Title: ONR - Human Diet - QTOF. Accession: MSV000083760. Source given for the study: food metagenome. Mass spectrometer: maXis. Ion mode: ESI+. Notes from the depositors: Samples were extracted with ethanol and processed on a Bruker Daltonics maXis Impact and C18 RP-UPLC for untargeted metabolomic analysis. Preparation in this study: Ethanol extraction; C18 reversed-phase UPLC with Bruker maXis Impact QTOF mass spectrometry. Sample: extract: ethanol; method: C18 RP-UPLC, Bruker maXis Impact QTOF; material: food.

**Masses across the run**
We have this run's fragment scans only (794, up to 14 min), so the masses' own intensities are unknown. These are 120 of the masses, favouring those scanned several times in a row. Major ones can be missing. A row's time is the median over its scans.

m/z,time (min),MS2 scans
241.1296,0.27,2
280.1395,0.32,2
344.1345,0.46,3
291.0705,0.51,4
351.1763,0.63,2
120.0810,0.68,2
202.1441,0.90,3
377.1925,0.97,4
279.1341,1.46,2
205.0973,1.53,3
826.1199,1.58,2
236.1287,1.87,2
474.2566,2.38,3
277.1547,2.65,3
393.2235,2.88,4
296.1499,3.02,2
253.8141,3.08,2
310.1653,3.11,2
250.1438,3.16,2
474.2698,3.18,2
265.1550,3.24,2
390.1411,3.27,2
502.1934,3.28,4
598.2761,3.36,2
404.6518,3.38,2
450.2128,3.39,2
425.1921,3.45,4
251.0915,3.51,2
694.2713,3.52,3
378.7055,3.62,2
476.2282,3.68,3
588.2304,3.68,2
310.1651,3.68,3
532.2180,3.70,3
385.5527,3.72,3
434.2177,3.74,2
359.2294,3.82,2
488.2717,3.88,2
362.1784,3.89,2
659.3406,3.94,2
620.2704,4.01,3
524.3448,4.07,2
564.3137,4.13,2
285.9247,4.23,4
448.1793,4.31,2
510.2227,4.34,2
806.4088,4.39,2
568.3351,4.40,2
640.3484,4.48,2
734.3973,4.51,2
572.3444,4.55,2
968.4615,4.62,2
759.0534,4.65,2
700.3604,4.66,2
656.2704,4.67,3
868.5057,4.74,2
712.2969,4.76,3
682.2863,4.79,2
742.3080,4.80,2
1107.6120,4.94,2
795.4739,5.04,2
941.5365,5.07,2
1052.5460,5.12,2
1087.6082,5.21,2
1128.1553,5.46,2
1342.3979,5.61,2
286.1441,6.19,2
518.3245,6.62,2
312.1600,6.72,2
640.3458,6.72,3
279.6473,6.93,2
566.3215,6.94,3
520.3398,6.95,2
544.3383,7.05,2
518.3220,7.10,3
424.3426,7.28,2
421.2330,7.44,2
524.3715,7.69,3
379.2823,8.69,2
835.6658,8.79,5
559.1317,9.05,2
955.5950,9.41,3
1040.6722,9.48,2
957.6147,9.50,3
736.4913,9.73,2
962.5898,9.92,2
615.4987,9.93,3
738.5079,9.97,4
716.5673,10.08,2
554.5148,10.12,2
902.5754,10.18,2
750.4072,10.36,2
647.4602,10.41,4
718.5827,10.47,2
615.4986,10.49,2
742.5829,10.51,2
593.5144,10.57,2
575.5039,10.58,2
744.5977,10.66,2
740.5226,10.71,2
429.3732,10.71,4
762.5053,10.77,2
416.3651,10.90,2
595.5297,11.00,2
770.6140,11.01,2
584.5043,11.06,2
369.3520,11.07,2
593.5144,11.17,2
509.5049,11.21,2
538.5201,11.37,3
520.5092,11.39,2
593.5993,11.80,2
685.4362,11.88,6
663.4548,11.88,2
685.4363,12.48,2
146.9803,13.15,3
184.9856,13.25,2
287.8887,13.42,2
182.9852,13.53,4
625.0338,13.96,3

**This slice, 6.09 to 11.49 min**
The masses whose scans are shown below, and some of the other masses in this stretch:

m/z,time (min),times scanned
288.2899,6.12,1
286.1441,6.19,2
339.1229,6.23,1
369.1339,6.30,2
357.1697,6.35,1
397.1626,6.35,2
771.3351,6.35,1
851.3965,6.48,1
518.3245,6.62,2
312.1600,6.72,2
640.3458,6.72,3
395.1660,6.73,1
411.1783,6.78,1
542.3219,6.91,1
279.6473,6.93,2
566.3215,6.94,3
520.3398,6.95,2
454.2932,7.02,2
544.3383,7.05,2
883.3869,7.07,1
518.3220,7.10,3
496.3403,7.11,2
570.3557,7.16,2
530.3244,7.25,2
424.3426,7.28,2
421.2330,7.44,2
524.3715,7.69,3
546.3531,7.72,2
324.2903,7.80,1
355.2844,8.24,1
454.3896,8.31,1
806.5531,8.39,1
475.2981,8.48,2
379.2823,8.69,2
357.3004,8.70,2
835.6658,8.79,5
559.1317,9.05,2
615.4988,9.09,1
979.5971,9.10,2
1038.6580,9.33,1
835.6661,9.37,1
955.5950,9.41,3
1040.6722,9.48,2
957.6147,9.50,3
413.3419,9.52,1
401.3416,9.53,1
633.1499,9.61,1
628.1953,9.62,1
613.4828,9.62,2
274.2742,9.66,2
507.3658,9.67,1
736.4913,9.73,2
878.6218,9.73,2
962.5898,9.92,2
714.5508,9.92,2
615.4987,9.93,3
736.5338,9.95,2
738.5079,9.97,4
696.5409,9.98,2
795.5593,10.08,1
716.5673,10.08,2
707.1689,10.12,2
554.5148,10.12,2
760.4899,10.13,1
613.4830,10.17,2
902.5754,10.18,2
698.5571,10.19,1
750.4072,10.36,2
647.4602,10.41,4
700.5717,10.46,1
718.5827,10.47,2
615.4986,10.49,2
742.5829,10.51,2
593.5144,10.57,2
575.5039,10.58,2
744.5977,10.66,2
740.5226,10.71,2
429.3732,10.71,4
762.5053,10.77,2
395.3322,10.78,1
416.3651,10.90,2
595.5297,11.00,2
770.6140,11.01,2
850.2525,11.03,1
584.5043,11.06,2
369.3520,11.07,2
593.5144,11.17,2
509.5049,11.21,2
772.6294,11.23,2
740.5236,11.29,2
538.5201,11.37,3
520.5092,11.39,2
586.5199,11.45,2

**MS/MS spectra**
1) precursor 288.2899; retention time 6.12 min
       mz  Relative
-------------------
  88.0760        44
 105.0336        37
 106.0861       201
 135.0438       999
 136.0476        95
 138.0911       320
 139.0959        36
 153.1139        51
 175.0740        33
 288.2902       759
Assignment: Tentative composition C17H38NO2+.

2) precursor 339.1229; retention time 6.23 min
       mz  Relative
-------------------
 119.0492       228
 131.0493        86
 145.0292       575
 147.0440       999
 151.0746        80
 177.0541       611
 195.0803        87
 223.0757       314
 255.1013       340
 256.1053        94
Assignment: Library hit: Demethoxycurcumin; C20H18O5; [M+H]+; c1(C=CC(=O)CC(=O)C=Cc2ccc(O)cc2)ccc(O)c(OC)c1. Compound class: Phenylpropanoids and polyketides / Diarylheptanoids.
Peak assignments:
  119.0492 = C8H7O+ (*C=Cc1ccc(O)cc1)
  131.0493 = C9H7O+
  145.0292 = C9H5O2+ loss of C11H14O3
  147.0440 = C9H7O2+ coumaroyl acylium
  151.0746 = C9H11O2+ loss of C11H8O3
  177.0541 = C10H9O3+ feruloyl acylium
  195.0803 = C14H11O+ loss of C6H8O4
  223.0757 = C15H11O2+ loss of C5H8O3
  255.1013 = C16H15O3+ loss of C4H4O2

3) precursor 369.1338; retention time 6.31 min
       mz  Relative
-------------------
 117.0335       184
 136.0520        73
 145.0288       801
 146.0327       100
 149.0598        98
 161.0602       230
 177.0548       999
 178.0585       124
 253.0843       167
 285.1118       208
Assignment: C21H20O6, seen as [M+H]+. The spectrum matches curcumin, COc1cc(C=CC(=O)CC(=O)C=Cc2ccc(O)c(OC)c2)ccc1O (MSI level 2). Could also be COc1cc(C=CC(=O)C=C(O)C=Cc2ccc(O)c(OC)c2)ccc1O. (Phenylpropanoids and polyketides > Diarylheptanoids).
Peak assignments:
  117.0335 = C8H5O+
  145.0288 = C9H5O2+
  149.0598 = C9H9O2+
  161.0602 = C10H9O2+
  177.0548 = C10H9O3+ loss of C11H12O3
  285.1118 = C17H17O4+ loss of C4H4O2

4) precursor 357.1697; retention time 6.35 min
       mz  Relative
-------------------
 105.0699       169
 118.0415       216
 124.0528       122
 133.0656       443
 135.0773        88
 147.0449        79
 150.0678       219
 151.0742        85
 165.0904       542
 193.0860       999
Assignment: 4-[2-(2,6-dimethoxy-4-prop-2-enylphenoxy)-1-hydroxypropyl]-2-methoxyphenol, C21H26O6, [M+H-H2O]+, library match (level 2). SMILES c1cc(C(O)C(C)Oc2c(OC)cc(CC=C)cc2OC)cc(OC)c1O. Class: Lignans, neolignans and related compounds.
Peak assignments:
  105.0699 = C8H9+
  118.0415 = C8H6O+•
  124.0528 = C7H8O2+•
  133.0656 = C9H9O+
  147.0449 = C9H7O2+
  150.0678 = C9H10O2+•
  165.0904 = C10H13O2+ loss of C11H12O3
  193.0860 = C11H13O3+ (*Oc1c(OC)cc(CC=C)cc1OC)

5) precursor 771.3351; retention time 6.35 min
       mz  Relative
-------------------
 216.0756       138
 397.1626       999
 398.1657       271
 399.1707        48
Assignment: Comes out with scan 4, and the two masses fit one molecule, C21H26O6, as [M+H-H2O]+ there and [2M+Na]+ here. So this ion is probably C42H52NaO12+.
Peak assignments:
  216.0756 = C11H13NaO3+•
  397.1626 = C21H26NaO6+

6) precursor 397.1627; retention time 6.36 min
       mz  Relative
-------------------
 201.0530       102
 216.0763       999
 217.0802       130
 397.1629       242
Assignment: C21H26O6, seen as [M+Na]+. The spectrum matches 4-[2-(2,6-dimethoxy-4-prop-2-enylphenoxy)-1-hydroxypropyl]-2-methoxyphenol, C=CCc1cc(OC)c(OC(C)C(O)c2ccc(O)c(OC)c2)c(OC)c1 (MSI level 2). (Lignans, neolignans and related compounds).
Peak assignments:
  201.0530 = C10H10NaO3+ loss of C11H16O3
  216.0763 = C11H13NaO3+•
  397.1629 = C21H26NaO6+ (precursor)

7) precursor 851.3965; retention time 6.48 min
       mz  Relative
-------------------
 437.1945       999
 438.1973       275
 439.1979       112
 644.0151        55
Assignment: Tentative composition C48H60NaO12+. Estimated probability 0.79.
Peak assignments:
  437.1945 = C24H30NaO6+

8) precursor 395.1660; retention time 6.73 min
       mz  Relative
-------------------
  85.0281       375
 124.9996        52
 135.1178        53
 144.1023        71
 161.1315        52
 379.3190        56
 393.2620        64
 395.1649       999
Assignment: Fragments with one fitting formula: 144.1023 C7H14NO2+, 85.0281 C4H5O2+.

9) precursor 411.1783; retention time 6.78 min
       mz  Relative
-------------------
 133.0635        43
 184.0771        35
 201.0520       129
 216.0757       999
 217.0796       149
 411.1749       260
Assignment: Likely formula C22H28O6 ([M+Na]+, ion C22H28NaO6+). Estimated probability 0.97.
Peak assignments:
  133.0635 = C7H10NaO+
  201.0520 = C10H10NaO3+
  216.0757 = C11H13NaO3+•
  411.1749 = C22H28NaO6+ (precursor)

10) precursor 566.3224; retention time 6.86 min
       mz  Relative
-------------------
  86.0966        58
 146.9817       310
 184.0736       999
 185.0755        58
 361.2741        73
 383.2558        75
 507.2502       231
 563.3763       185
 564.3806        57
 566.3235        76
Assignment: Ion formula C28H50NNaO7P+; adduct and structure open. Estimated probability 1.00. Class: Glycerophospholipids.
Peak assignments:
  86.0966 = C5H12N+
  146.9817 = C2H5NaO4P+
  361.2741 = C23H37O3+
  507.2502 = C25H41NaO7P+ loss of C3H9N
  566.3235 = C28H50NNaO7P+ (precursor)

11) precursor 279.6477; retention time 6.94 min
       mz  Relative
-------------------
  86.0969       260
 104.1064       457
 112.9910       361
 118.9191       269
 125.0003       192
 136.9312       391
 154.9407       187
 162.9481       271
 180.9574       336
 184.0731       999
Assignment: No annotation.

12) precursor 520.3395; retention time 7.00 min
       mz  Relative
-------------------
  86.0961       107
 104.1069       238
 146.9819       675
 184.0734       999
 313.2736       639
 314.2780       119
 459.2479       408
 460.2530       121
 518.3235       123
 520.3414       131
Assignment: Tentatively the lipid LPC 18:2 (C26H50NO7P, [M+H]+). Estimated probability 0.54.
Peak assignments:
  86.0961 = C5H12N+
  104.1069 = C5H14NO+
  184.0734 = C5H15NO4P+
  313.2736 = C19H37O3+
  520.3414 = C26H51NO7P+ (precursor)

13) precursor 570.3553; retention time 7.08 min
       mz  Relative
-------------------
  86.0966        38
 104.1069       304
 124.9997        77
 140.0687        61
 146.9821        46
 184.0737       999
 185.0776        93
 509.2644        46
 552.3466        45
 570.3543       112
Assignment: Likely the lipid LPC 22:5 (C30H52NO7P, [M+H]+). Estimated probability 0.88.
Peak assignments:
  104.1069 = C5H14NO+
  124.9997 = C2H6O4P+
  184.0737 = C5H15NO4P+
  552.3466 = C30H51NO6P+ loss of H2O
  570.3543 = C30H53NO7P+ (precursor)

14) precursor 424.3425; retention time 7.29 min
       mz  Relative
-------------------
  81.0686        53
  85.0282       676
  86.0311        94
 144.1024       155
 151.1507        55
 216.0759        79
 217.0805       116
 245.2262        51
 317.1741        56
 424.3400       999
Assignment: Candidate ion formulas, none certain: C25H46NO4+ 0.53. The first would be C25H45NO4 as [M+H]+. Assuming C25H46NO4+: peaks explained: 245.2262 C18H29+, 144.1024 C7H14NO2+, 85.0282 C4H5O2+. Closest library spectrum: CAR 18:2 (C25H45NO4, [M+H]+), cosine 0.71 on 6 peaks; too weak to name it.

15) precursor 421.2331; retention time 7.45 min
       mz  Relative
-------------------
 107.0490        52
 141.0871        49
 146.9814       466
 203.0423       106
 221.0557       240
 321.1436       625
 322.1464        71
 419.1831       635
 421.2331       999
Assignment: Likely formula C18H39O7P ([M+Na]+, ion C18H39NaO7P+). Estimated probability 0.96. Class: Organic phosphoric acids and derivatives.
Peak assignments:
  107.0490 = C7H7O+
  146.9814 = C2H5NaO4P+
  221.0557 = C6H15NaO5P+
  321.1436 = C12H27NaO6P+ loss of C6H12O
  421.2331 = C18H39NaO7P+ (precursor)
Possible structures for C18H39O7P [M+Na]+ (probability):
  Tri(butoxyethyl)phosphate, CCCCOCCOP(=O)(OCCOCCCC)OCCOCCCC: 0.17
  something else: 0.83

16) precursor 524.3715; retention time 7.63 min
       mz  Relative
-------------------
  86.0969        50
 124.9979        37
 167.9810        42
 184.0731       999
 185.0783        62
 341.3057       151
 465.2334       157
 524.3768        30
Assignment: Ion formula C26H55NO7P+; adduct and structure open. Estimated probability 0.98. Class: Glycerophospholipids. This scan alone may not settle the call.
Peak assignments:
  86.0969 = C5H12N+
  184.0731 = C5H15NO4P+
  341.3057 = C21H41O3+ loss of C5H14NO4P
  524.3768 = C26H55NO7P+ (precursor)

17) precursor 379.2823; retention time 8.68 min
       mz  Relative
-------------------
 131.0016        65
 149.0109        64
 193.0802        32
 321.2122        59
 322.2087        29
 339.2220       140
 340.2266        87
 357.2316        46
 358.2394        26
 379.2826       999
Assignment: Ion formula C21H40NaO4+; adduct and structure open. This ion alone may not settle the call.

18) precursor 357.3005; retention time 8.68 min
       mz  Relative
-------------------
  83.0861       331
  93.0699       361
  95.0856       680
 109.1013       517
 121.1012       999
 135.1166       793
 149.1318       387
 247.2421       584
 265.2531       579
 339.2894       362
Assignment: Lipid MG 18:1 (C21H40O4, [M+H]+), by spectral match. (monoacylglycerol).
Peak assignments:
  83.0861 = C6H11+
  93.0699 = C7H9+
  95.0856 = C7H11+
  109.1013 = C8H13+
  121.1012 = C9H13+
  135.1166 = C10H15+
  149.1318 = C11H17+
  247.2421 = C18H31+
  265.2531 = C18H33O+ loss of C3H8O3
  339.2894 = C21H39O3+ loss of H2O

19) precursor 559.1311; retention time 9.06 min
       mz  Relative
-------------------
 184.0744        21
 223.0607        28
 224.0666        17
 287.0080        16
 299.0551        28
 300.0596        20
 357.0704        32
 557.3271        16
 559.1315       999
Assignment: Likely siloxane background ion. This scan alone may not settle the call. Estimated probability 0.93.

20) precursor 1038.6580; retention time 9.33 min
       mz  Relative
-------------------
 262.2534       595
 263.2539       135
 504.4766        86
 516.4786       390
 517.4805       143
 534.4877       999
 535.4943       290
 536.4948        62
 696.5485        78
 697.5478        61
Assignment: Likely formula C52H95NO19 ([M+H]+, ion C52H96NO19+). Much of the strong signal is not assigned to this ion.

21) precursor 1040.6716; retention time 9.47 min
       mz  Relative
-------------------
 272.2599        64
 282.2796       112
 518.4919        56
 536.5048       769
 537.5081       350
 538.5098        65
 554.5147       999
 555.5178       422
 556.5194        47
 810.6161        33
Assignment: Tentative composition C52H98NO19+. Much of the strong signal is not assigned to this ion.

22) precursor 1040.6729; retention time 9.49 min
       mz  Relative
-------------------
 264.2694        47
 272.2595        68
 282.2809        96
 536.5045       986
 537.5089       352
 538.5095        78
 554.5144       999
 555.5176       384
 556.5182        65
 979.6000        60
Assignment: Tentative composition C52H98NO19+. Much of the strong signal is not assigned to this ion.

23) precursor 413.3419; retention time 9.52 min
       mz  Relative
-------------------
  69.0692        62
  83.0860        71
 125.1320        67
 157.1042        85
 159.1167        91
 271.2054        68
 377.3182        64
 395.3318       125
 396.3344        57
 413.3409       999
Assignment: Likely formula C28H44O2 ([M+H]+, ion C28H45O2+). Estimated probability 0.85. Class: Steroids and steroid derivatives.
Peak assignments:
  69.0692 = C5H9+
  83.0860 = C6H11+
  125.1320 = C9H17+
  159.1167 = C12H15+
  271.2054 = C19H27O+ loss of C9H18O
  395.3318 = C28H43O+ loss of H2O
  413.3409 = C28H45O2+ (precursor)
Possible structures for C28H44O2 [M+H]+ (probability):
  1alpha-hydroxyvitamin D2, C=C1C(=CC=C2CCCC3(C)C2CCC3C(C)C=CC(C)C(C)C)CC(O)CC1O: 0.41
  25-hydroxyvitamin D2, C=C1CCC(O)CC1=CC=C1CCCC2(C)C1CCC2C(C)C=CC(C)C(C)(C)O: 0.06
  CC(C)C(C)C=CC(C)C1CC(=O)C2=C3CCC4CC(O)CCC4(C)C3CCC21C: 0.06
  3b-Hydroxy-ergosta-5,22-dien-7-one, CC(C)C(C)C=CC(C)C1CCC2C3C(=O)C=C4CC(O)CCC4(C)C3CCC12C: 0.05
  C=C(CCC(C)C1C(=O)CC2C3CC=C4CC(O)CCC4(C)C3CCC21C)C(C)C: 0.04
  something else: 0.38

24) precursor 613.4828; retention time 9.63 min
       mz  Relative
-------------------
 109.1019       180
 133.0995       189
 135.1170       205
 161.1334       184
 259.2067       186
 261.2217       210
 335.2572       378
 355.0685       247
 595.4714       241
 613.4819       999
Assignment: Neutral losses: H2O to 595.4714. Fragments with one fitting formula: 135.1170 C10H15+, 109.1019 C8H13+.

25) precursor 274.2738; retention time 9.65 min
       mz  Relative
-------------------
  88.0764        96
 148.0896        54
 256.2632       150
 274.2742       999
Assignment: Ion formula C16H36NO2+; adduct and structure open. Estimated probability 1.00.
Peak assignments:
  88.0764 = C4H10NO+ loss of C12H26O
  256.2632 = C16H34NO+ loss of H2O
  274.2742 = C16H36NO2+ (precursor)

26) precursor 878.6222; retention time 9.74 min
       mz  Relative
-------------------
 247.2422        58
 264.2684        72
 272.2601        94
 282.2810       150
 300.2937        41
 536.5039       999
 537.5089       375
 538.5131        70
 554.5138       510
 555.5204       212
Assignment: Tentatively the lipid Hex2Cer 34:1;O3 (C46H87NO14, [M+H]+). Estimated probability 0.74.
Peak assignments:
  247.2422 = C18H31+
  264.2684 = C18H34N+
  536.5039 = C34H66NO3+
  554.5138 = C34H68NO4+

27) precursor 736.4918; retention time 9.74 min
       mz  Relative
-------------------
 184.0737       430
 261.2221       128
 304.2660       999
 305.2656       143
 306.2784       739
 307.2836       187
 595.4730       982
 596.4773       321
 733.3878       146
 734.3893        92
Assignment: Ion formula C41H71NO8P+; adduct and structure open.

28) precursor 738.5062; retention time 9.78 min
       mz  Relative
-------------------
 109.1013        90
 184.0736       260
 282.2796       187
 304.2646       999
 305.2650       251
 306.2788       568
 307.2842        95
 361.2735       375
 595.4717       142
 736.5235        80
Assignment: Tentatively LNAPE 36:5|LNAPE 18:2/N-18:3, CCC=CCC=CCC=CCCCCCCCC(=O)NCCOP(=O)(O)OCC(O)COC(=O)CCCCCCCC=CCC=CCCCCC or a related isomer (C41H72NO8P, [M+H]+). Estimated probability 0.66.
Peak assignments:
  109.1013 = C8H13+
  184.0736 = C5H15NO4P+
  282.2796 = C18H36NO+
  304.2646 = C20H34NO+
  306.2788 = C20H36NO+
  361.2735 = C23H37O3+

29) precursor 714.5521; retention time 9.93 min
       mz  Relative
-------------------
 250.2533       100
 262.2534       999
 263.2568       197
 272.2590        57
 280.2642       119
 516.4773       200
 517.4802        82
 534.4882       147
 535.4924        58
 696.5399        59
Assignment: Tentatively the lipid HexCer 34:2;O3 (C40H75NO9, [M+H]+). Estimated probability 0.53.
Peak assignments:
  250.2533 = C17H32N+
  262.2534 = C18H32N+
  272.2590 = C16H34NO2+
  280.2642 = C18H34NO+
  516.4773 = C34H62NO2+ loss of C6H14O7
  534.4882 = C34H64NO3+ loss of C6H12O6
  696.5399 = C40H74NO8+ loss of H2O

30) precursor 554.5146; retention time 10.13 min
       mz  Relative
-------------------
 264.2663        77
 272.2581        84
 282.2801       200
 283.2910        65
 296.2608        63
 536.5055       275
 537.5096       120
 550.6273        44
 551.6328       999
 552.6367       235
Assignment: Ion formula C34H68NO4+; adduct and structure open. Much of the strong signal is not assigned to this ion.

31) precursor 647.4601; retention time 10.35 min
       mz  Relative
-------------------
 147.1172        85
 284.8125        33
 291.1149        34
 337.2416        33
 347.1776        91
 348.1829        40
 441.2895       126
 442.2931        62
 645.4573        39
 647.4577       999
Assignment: Tentative composition C42H64O3P+. This scan alone may not settle the call.

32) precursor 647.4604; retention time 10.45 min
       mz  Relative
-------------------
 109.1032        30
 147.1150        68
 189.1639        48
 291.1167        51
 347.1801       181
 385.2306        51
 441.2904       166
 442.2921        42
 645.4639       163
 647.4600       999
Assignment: Ion formula C42H64O3P+; adduct and structure open. This scan alone may not settle the call.

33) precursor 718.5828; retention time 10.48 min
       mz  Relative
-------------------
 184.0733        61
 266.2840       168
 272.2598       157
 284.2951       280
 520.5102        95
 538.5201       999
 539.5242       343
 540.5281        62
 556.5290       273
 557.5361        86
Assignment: Likely the lipid HexCer 34:0;O3 (C40H79NO9, [M+H]+). Estimated probability 0.77.
Peak assignments:
  266.2840 = C18H36N+
  272.2598 = C16H34NO2+
  284.2951 = C18H38NO+
  520.5102 = C34H66NO2+ loss of C6H14O7
  538.5201 = C34H68NO3+ loss of C6H12O6
  556.5290 = C34H70NO4+ loss of C6H10O5

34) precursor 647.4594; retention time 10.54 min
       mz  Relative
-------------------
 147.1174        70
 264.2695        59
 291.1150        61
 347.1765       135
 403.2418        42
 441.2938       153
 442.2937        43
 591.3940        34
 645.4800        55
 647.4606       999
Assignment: Likely formula C42H63O3P ([M+H]+, ion C42H64O3P+). Estimated probability 0.92. Class: Benzene and substituted derivatives. This scan alone may not settle the call.
Peak assignments:
  147.1174 = C11H15+
  291.1150 = C16H20O3P+
  347.1765 = C20H28O3P+
  647.4606 = C42H64O3P+ (precursor)
Possible structures for C42H63O3P [M+H]+ (probability):
  Irgafos 168, CC(C)(C)c1ccc(OP(Oc2ccc(C(C)(C)C)cc2C(C)(C)C)Oc2ccc(C(C)(C)C)cc2C(C)(C)C)c(C(C)(C)C)c1: 0.15
  tris(3,5-ditert-butylphenyl) phosphite, CC(C)(C)c1cc(OP(Oc2cc(C(C)(C)C)cc(C(C)(C)C)c2)Oc2cc(C(C)(C)C)cc(C(C)(C)C)c2)cc(C(C)(C)C)c1: 0.05
  something else: 0.80

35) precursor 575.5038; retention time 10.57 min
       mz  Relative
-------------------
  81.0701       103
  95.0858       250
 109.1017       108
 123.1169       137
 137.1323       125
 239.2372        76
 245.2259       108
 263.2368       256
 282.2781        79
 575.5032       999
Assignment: Likely formula C37H68O5 ([M+H-H2O]+, ion C37H67O4+). Estimated probability 0.73.
Peak assignments:
  81.0701 = C6H9+
  95.0858 = C7H11+
  109.1017 = C8H13+
  123.1169 = C9H15+
  137.1323 = C10H17+
  239.2372 = C16H31O+
  245.2259 = C18H29+
  263.2368 = C18H31O+
  575.5032 = C37H67O4+ (precursor)

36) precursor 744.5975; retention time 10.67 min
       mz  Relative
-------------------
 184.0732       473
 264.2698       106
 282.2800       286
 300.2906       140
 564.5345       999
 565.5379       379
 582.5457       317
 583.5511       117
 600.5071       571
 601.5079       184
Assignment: Neutral losses: C6H10O5 to 582.5457, C6H12O6 to 564.5345.

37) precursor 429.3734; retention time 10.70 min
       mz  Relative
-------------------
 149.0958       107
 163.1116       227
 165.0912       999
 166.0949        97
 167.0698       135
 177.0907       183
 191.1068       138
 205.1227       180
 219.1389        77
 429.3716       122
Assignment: Likely formula C29H48O2 ([M+H]+, ion C29H49O2+). Estimated probability 0.71. Class: Prenol lipids.
Peak assignments:
  149.0958 = C10H13O+
  163.1116 = C11H15O+
  165.0912 = C10H13O2+
  177.0907 = C11H13O2+
  191.1068 = C12H15O2+
  205.1227 = C13H17O2+
  219.1389 = C14H19O2+
  429.3716 = C29H49O2+ (precursor)

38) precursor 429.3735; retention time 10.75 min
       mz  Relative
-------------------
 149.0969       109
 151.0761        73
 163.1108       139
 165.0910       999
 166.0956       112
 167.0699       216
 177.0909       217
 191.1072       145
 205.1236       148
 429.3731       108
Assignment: Tentative composition C29H49O2+. Estimated probability 0.58.
Peak assignments:
  149.0969 = C10H13O+
  151.0761 = C9H11O2+
  165.0910 = C10H13O2+
  177.0909 = C11H13O2+
  191.1072 = C12H15O2+
  429.3731 = C29H49O2+ (precursor)

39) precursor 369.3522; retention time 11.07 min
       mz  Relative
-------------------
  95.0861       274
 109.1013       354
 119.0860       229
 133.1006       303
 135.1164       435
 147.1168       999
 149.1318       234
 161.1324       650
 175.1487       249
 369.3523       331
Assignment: Tentatively Cholesterol, CC(C)CCCC(C)C1CCC2C3CC=C4CC(O)CCC4(C)C3CCC12C (C27H46O, [M+H-H2O]+). Estimated probability 0.59. Class: Steroids and steroid derivatives.
Peak assignments:
  95.0861 = C7H11+
  109.1013 = C8H13+
  119.0860 = C9H11+
  133.1006 = C10H13+
  135.1164 = C10H15+
  147.1168 = C11H15+
  149.1318 = C11H17+
  161.1324 = C12H17+
  175.1487 = C13H19+ loss of C14H26
  369.3523 = C27H45+ (precursor)
Possible structures for C27H46O [M+H-H2O]+ (probability):
  Cholesterol, CC(C)CCCC(C)C1CCC2C3CC=C4CC(O)CCC4(C)C3CCC12C: 0.59
  something else: 0.41

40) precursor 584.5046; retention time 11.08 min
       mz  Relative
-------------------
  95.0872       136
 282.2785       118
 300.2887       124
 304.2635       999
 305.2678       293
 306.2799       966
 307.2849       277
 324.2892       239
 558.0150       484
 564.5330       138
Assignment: Likely formula C38H65NO3 ([M+H]+, ion C38H66NO3+). Estimated probability 0.80. Class: Fatty Acyls.
Peak assignments:
  282.2785 = C18H36NO+
  304.2635 = C20H34NO+
  306.2799 = C20H36NO+
  324.2892 = C20H38NO2+
Possible structures for C38H65NO3 [M+H]+ (probability):
  CCC=CCC=CCC=CCCCCCCCC(=O)NCCOC(=O)CCCCCCCC=CCC=CCCCCC (in silico): 0.11
  something else: 0.89

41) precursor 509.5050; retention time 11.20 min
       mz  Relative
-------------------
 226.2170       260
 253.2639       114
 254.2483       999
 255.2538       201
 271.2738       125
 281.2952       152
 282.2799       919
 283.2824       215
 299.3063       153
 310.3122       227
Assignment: Tentatively N-[2-(tetradecanoylamino)ethyl]hexadecanamide, CCCCCCCCCCCCCCCC(=O)NCCNC(=O)CCCCCCCCCCCCC or a related isomer (C32H64N2O2, [M+H]+). Estimated probability 0.50. Class: Fatty Acyls.
Peak assignments:
  226.2170 = C14H28NO+
  253.2639 = C16H33N2+
  254.2483 = C16H32NO+
  271.2738 = C16H35N2O+
  281.2952 = C18H37N2+
  282.2799 = C18H36NO+
  299.3063 = C18H39N2O+

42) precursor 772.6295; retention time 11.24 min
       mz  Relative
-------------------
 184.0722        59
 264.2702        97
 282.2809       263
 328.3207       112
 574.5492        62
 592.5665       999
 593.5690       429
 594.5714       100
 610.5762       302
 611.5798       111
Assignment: Likely formula C44H85NO9 ([M+H]+, ion C44H86NO9+). Estimated probability 0.99. Class: Sphingolipids.
Peak assignments:
  328.3207 = C20H42NO2+
  592.5665 = C38H74NO3+ loss of C6H12O6
  610.5762 = C38H76NO4+ loss of C6H10O5

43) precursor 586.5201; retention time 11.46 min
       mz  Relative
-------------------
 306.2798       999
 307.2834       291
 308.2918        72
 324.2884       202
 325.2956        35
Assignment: Likely formula C38H67NO3 ([M+H]+, ion C38H68NO3+). Estimated probability 0.88. Class: Fatty Acyls. This scan alone may not settle the call.
Peak assignments:
  306.2798 = C20H36NO+
Possible structures for C38H67NO3 [M+H]+ (probability):
  CCCCCC=CCC=CCCCCCCCC(=O)NCCOC(=O)CCCCCCCC=CCC=CCCCCC (in silico): 0.15
  CCCCCC=CCC=CCCCCCCCC(=O)N(CCO)C(=O)CCCCCCCC=CCC=CCCCCC: 0.04
  something else: 0.81

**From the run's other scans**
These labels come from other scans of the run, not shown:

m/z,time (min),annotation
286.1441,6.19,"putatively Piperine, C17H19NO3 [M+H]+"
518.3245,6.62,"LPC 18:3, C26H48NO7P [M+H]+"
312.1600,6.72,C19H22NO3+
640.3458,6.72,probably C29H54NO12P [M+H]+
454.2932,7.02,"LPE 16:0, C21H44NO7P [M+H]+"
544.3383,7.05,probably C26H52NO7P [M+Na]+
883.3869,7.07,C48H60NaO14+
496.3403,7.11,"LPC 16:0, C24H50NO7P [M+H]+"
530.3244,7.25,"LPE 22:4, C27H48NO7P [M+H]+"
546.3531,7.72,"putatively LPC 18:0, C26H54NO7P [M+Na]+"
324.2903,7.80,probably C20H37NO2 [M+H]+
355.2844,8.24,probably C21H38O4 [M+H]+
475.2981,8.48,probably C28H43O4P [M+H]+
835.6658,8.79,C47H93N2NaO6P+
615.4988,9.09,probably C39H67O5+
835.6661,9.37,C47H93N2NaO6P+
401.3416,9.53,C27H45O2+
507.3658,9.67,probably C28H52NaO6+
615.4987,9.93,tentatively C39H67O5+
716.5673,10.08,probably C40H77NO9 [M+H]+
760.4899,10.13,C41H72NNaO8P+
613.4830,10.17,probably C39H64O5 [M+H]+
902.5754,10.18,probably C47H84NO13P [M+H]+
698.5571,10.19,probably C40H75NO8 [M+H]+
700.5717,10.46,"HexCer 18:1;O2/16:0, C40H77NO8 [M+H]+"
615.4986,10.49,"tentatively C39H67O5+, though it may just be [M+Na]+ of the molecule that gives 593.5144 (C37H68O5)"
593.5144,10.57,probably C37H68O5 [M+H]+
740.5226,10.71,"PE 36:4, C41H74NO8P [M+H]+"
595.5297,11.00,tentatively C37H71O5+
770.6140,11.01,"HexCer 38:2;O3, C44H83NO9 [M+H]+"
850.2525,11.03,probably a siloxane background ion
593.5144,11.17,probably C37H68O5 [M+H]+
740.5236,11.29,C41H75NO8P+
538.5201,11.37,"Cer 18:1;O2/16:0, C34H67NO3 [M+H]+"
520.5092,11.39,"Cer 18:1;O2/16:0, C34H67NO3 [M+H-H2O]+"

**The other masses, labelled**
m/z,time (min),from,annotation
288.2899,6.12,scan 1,tentatively C17H38NO2+
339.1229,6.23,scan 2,"putatively Demethoxycurcumin, C20H18O5 [M+H]+"
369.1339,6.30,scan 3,"putatively curcumin or an isomer, C21H20O6 [M+H]+"
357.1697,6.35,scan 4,"putatively 4-[2-(2,6-dimethoxy-4-prop-2-enylphenoxy)-1-hydroxypropyl]-2-methoxyphenol, C21H26O6 [M+H-H2O]+"
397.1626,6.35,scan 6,"putatively 4-[2-(2,6-dimethoxy-4-prop-2-enylphenoxy)-1-hydroxypropyl]-2-methoxyphenol, C21H26O6 [M+Na]+"
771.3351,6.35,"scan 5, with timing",probably [2M+Na]+ of the molecule that gives 397.1626 (C21H26O6)
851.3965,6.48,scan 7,tentatively C48H60NaO12+
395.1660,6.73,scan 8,unknown
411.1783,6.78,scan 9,probably C22H28O6 [M+Na]+
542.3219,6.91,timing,probably [M+Na]+ of the molecule that gives 520.3398 (tentatively LPC 18:2)
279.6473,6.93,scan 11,unknown
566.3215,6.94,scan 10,C28H50NNaO7P+
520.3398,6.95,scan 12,"tentatively LPC 18:2, C26H50NO7P [M+H]+"
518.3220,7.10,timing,probably [M+Na]+ of the molecule that gives 496.3403 (LPC 16:0)
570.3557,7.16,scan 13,"likely LPC 22:5, C30H52NO7P [M+H]+"
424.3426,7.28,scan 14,unknown
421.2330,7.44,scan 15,probably C18H39O7P [M+Na]+
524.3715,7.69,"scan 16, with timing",probably [M+H]+ of the molecule that gives 546.3531 (putatively LPC 18:0)
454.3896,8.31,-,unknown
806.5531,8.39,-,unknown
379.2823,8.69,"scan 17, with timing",probably [M+Na]+ of the molecule that gives 357.3004 (putatively MG 18:1)
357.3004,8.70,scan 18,"putatively MG 18:1, C21H40O4 [M+H]+"
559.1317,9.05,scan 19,probably a siloxane background ion
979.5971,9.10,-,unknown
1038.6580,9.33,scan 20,probably C52H95NO19 [M+H]+ (the spectrum may be mixed)
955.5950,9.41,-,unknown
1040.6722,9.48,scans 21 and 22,tentatively C52H98NO19+ (the spectrum may be mixed)
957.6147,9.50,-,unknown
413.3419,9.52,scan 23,probably C28H44O2 [M+H]+
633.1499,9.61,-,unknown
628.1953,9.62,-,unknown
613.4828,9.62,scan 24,unknown
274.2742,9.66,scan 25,C16H36NO2+
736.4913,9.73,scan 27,probably C41H71NO8P+
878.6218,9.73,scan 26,"tentatively Hex2Cer 34:1;O3, C46H87NO14 [M+H]+"
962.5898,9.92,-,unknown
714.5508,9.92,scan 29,"tentatively HexCer 34:2;O3, C40H75NO9 [M+H]+"
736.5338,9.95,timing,probably [M+Na]+ of the molecule that gives 714.5508 (tentatively HexCer 34:2;O3)
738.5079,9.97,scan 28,"tentatively LNAPE 36:5|LNAPE 18:2/N-18:3 or an isomer, C41H72NO8P [M+H]+"
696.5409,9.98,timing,probably [M+H-H2O]+ of the molecule that gives 714.5508 (tentatively HexCer 34:2;O3)
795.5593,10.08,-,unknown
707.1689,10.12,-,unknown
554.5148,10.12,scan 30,probably C34H68NO4+ (the spectrum may be mixed)
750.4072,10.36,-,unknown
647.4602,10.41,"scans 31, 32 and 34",probably C42H63O3P [M+H]+
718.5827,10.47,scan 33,"likely HexCer 34:0;O3, C40H79NO9 [M+H]+"
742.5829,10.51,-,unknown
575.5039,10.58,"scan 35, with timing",probably [M+H-H2O]+ of the molecule that gives 593.5144 (C37H68O5)
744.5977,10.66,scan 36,unknown
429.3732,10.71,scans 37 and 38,probably C29H48O2 [M+H]+
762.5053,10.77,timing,probably [M+Na]+ of the molecule that gives 740.5226 (PE 36:4)
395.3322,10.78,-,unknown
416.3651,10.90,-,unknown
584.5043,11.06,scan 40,probably C38H65NO3 [M+H]+
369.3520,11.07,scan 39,"tentatively Cholesterol, C27H46O [M+H-H2O]+"
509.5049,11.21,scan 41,"tentatively N-[2-(tetradecanoylamino)ethyl]hexadecanamide or an isomer, C32H64N2O2 [M+H]+, usually a lab contaminant"
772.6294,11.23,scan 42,probably C44H85NO9 [M+H]+
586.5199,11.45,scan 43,probably C38H67NO3 [M+H]+

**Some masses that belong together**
- At 6.35 min, 2 masses probably come from one molecule, putatively 4-[2-(2,6-dimethoxy-4-prop-2-enylphenoxy)-1-hydroxypropyl]-2-methoxyphenol (C21H26O6): 397.1626 [M+Na]+ and 771.3351 [2M+Na]+.
- At 6.95 min, 2 masses probably come from one molecule, tentatively LPC 18:2 (C26H50NO7P): 520.3398 [M+H]+ and 542.3219 [M+Na]+.
- At 7.11 min, 2 masses probably come from one molecule, LPC 16:0 (C24H50NO7P): 496.3403 [M+H]+ and 518.3220 [M+Na]+.
- At 7.72 min, 2 masses probably come from one molecule, putatively LPC 18:0 (C26H54NO7P): 546.3531 [M+Na]+ and 524.3715 [M+H]+.
- At 8.70 min, 2 masses probably come from one molecule, putatively MG 18:1 (C21H40O4): 357.3004 [M+H]+ and 379.2823 [M+Na]+.
- At 9.92 min, 3 masses probably come from one molecule, tentatively HexCer 34:2;O3 (C40H75NO9): 714.5508 [M+H]+, 736.5338 [M+Na]+ and 696.5409 [M+H-H2O]+.
- At 10.57 min, 2 masses probably come from one molecule, C37H68O5: 593.5144 [M+H]+ and 575.5039 [M+H-H2O]+.
- At 10.71 min, 2 masses probably come from one molecule, PE 36:4 (C41H74NO8P): 740.5226 [M+H]+ and 762.5053 [M+Na]+.